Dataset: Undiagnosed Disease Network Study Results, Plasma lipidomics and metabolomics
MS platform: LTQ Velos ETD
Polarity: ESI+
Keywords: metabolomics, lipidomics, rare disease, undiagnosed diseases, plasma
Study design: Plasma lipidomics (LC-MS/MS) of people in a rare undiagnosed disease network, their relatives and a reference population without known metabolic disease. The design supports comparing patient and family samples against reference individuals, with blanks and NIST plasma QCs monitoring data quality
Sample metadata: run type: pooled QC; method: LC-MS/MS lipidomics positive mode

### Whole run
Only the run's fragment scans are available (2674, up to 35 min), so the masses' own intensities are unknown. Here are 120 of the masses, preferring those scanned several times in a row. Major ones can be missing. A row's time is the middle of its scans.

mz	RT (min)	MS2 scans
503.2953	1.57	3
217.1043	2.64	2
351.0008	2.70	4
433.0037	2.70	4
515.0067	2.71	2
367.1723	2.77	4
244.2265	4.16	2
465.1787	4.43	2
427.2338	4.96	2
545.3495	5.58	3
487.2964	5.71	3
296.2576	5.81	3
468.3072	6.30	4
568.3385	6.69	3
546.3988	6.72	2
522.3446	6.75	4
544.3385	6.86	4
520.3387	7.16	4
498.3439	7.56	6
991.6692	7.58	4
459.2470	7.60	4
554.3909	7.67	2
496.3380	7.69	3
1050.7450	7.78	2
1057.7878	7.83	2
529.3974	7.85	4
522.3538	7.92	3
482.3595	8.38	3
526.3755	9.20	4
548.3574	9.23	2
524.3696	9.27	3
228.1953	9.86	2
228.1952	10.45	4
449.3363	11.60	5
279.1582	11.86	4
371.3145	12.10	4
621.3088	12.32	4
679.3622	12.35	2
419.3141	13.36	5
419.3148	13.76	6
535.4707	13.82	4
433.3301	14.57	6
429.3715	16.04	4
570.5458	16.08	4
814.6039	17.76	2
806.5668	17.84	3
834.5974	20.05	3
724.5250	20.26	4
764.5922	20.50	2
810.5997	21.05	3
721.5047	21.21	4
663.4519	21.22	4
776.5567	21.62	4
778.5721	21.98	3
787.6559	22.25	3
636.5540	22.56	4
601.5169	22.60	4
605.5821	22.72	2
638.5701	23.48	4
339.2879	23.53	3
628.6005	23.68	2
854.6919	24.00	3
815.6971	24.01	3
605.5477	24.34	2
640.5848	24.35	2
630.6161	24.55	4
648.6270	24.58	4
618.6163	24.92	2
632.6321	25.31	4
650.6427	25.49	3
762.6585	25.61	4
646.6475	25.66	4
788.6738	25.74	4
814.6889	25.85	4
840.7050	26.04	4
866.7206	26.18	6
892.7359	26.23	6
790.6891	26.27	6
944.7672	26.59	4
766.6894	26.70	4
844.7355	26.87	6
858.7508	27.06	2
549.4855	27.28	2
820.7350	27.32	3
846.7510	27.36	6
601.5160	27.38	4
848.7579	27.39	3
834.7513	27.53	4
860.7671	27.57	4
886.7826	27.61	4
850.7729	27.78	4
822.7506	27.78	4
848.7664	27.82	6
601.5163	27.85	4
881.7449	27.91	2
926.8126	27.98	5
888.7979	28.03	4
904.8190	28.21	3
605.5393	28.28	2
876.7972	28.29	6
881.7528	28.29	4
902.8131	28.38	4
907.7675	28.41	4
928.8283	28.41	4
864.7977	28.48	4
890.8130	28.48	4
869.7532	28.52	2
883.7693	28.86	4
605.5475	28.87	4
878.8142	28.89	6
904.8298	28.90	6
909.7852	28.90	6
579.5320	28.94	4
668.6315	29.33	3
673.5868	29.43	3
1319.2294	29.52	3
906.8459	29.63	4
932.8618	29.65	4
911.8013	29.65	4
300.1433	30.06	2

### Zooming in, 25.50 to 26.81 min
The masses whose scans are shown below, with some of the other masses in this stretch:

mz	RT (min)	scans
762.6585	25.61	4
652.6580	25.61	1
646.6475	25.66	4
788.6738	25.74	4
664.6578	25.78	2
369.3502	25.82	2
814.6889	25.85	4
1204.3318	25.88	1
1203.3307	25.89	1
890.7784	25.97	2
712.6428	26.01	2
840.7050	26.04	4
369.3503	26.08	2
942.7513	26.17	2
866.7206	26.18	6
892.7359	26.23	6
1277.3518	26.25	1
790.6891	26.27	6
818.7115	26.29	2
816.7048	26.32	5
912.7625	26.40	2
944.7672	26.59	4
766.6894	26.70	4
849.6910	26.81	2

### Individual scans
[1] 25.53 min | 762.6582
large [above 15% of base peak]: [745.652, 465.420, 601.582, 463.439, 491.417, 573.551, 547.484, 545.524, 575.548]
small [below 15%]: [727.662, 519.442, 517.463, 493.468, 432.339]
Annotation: Ion formula probably C47H88NO6+.

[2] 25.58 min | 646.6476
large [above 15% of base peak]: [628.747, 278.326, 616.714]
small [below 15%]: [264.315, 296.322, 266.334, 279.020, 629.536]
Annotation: Reads as inorganic or metal-containing ion. A better scan would help confirm this.

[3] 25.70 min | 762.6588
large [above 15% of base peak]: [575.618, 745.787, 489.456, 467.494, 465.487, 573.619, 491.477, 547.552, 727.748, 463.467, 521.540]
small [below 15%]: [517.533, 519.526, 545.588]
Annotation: Ion formula probably C47H88NO6+. A better scan would help confirm this.

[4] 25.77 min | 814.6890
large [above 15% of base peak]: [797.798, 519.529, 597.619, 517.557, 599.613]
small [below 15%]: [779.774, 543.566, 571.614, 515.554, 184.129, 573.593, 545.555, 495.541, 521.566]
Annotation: Ion formula probably C51H92NO6+. Some main peaks are unassigned, so the spectrum may be mixed.

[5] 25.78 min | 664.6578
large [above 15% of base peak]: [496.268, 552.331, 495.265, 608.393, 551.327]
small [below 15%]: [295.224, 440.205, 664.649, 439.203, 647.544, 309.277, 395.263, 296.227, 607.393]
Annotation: Ion formula probably C43H86NO3+. Some main peaks are unassigned, so the spectrum may be mixed.

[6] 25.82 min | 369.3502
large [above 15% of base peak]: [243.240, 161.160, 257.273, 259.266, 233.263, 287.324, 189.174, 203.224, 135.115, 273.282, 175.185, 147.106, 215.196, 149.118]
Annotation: Ion formula probably C27H45+. A better scan would help confirm this. Some main peaks are unassigned, so the spectrum may be mixed.

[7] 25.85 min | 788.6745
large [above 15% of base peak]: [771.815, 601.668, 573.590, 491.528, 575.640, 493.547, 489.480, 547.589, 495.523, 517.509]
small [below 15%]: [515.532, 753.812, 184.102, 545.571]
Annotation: Ion formula probably C49H90NO6+. A better scan would help confirm this.

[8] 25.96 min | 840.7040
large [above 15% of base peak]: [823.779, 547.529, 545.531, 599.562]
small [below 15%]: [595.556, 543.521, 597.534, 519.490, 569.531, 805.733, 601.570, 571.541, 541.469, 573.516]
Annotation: The ion is C53H94NO6+. A better scan would help confirm this.

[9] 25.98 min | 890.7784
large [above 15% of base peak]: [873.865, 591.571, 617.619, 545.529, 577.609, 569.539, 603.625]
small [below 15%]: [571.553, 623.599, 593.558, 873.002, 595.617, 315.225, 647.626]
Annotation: Ion formula probably C55H104NO7+. A better scan would help confirm this.
Peaks: 545.529: C37H69O2+; 591.571: C39H75O3+; 595.617: C43H79+; 617.619: C42H81O2+; 623.599: C43H77NO+•

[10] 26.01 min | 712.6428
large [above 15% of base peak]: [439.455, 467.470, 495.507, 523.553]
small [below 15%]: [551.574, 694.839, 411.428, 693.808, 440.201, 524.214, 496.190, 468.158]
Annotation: The ion is C43H86NO6+. A better scan would help confirm this.

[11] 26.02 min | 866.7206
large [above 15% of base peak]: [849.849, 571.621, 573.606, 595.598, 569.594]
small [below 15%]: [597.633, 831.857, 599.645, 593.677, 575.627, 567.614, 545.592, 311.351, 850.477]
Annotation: Ion formula probably C55H96NO6+. Some main peaks are unassigned, so the spectrum may be mixed.

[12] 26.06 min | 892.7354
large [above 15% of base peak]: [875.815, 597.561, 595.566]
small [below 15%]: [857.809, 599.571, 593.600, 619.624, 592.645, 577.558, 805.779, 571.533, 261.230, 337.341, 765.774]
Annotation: Ion formula probably C57H98NO6+. Some main peaks are unassigned, so the spectrum may be mixed.

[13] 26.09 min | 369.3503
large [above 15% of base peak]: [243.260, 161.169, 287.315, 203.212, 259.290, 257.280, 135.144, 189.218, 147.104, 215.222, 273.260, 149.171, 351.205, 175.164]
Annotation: The ion is C27H45+. A better scan would help confirm this. Some main peaks are unassigned, so the spectrum may be mixed.

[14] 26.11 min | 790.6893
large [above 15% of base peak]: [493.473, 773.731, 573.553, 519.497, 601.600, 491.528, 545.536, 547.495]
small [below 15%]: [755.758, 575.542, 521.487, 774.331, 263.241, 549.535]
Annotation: The ion is C49H92NO6+. A better scan would help confirm this.

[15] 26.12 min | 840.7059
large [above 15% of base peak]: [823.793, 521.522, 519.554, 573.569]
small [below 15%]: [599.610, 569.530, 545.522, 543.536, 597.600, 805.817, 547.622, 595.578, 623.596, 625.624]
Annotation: Ion formula probably C53H94NO6+. A better scan would help confirm this. Some main peaks are unassigned, so the spectrum may be mixed.

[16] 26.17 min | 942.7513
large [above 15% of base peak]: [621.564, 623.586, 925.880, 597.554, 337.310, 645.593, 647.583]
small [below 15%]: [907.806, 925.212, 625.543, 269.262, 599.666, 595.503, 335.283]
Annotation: Ion formula probably C61H100NO6+.

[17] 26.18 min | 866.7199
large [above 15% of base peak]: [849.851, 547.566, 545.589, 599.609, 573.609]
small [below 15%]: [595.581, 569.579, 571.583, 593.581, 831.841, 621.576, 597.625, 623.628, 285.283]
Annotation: Ion formula probably C55H96NO6+.

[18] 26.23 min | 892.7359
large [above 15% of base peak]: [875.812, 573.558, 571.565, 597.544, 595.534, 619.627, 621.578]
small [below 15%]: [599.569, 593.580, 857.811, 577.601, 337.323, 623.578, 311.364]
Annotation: The ion is C57H98NO6+. A better scan would help confirm this.

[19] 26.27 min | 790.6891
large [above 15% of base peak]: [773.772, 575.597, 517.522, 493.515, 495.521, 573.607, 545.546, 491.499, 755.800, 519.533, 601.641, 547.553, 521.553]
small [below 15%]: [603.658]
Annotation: Ion formula probably C49H92NO6+. A better scan would help confirm this.

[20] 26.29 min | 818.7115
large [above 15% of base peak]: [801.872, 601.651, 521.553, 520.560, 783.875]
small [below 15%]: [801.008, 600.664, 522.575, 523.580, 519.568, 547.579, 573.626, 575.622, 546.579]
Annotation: Ion formula probably C51H94NO6+. What was isolated is the M+2 isotope of that ion.

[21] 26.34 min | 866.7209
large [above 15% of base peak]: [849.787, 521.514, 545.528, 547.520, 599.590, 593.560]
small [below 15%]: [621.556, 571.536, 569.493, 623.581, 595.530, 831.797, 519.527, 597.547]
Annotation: Ion formula probably C55H96NO6+.

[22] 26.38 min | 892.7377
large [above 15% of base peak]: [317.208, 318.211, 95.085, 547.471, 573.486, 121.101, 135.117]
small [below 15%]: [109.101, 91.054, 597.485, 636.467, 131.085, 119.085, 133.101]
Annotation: The ion is C57H98NO6+.
Peaks: 91.054: C7H7+; 95.085: C7H11+; 109.101: C8H13+; 119.085: C9H11+; 121.101: C9H13+; 131.085: C10H11+; 133.101: C10H13+; 135.117: C10H15+; 547.471: C35H63O4+; 573.486: C37H65O4+; 597.485: C39H65O4+

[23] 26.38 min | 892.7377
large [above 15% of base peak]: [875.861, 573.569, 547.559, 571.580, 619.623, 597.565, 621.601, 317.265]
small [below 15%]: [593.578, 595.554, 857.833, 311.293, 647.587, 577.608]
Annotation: The ion is C57H98NO6+. A better scan would help confirm this.

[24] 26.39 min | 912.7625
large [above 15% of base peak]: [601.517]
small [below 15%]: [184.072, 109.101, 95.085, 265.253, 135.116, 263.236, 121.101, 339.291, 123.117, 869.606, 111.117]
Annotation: Ion formula probably C57H102NO7+.
Peaks: 95.085: C7H11+; 109.101: C8H13+; 111.117: C8H15+; 121.101: C9H13+; 123.117: C9H15+; 135.116: C10H15+; 263.236: C18H31O+; 265.253: C18H33O+; 601.517: C39H69O4+

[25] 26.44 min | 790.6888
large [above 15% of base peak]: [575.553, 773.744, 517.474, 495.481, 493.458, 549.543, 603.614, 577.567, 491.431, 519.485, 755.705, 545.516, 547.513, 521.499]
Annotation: The ion is C49H92NO6+. A better scan would help confirm this.

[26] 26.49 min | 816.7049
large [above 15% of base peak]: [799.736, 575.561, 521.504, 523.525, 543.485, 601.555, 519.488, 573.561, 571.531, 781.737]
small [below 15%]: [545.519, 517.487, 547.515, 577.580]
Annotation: Ion formula probably C51H94NO6+.

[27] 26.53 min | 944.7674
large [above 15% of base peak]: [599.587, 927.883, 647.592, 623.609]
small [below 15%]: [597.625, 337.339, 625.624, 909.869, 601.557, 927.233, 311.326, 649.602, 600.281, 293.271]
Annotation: Ion formula probably C61H102NO6+. A better scan would help confirm this.

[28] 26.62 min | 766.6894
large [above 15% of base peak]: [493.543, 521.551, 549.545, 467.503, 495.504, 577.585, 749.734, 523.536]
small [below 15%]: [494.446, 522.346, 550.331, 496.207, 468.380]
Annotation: Ion formula probably C47H92NO6+. A better scan would help confirm this.

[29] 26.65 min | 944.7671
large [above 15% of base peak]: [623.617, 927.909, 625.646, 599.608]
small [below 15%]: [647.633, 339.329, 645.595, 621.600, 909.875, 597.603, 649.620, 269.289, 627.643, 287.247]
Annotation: The ion is C61H102NO6+.

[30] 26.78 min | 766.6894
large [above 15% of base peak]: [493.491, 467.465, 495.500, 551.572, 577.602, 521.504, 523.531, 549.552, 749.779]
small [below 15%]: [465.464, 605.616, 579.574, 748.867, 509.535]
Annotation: The ion is C47H92NO6+. A better scan would help confirm this.

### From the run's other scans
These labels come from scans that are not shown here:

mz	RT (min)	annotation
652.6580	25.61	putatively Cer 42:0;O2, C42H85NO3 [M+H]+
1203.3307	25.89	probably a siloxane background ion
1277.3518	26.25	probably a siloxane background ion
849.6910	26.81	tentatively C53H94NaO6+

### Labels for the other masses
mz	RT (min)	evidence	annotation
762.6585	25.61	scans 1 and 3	tentatively C47H88NO6+
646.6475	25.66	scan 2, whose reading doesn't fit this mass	not assigned
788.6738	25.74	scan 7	tentatively C49H90NO6+
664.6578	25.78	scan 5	tentatively C43H86NO3+ (the spectrum may be mixed)
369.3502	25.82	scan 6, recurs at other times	tentatively C27H45+ (the spectrum may be mixed) (perhaps background, or a peak's tail)
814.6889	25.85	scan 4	tentatively C51H92NO6+ (the spectrum may be mixed)
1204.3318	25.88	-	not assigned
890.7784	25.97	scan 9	tentatively C55H104NO7+
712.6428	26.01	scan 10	probably C43H86NO6+
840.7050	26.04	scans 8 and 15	probably C53H94NO6+
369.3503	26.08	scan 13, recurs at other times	probably C27H45+ (the spectrum may be mixed) (perhaps background, or a peak's tail)
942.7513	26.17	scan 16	tentatively C61H100NO6+
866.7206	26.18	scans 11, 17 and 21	tentatively C55H96NO6+ (the spectrum may be mixed)
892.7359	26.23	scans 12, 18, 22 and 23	tentatively C57H98NO6+ (the spectrum may be mixed)
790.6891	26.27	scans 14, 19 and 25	probably C49H92NO6+
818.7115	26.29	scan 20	perhaps an isotope peak of C51H94NO6+
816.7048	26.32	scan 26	tentatively C51H94NO6+
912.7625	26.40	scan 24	tentatively C57H102NO7+
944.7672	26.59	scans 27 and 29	tentatively C61H102NO6+
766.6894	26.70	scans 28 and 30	tentatively C47H92NO6+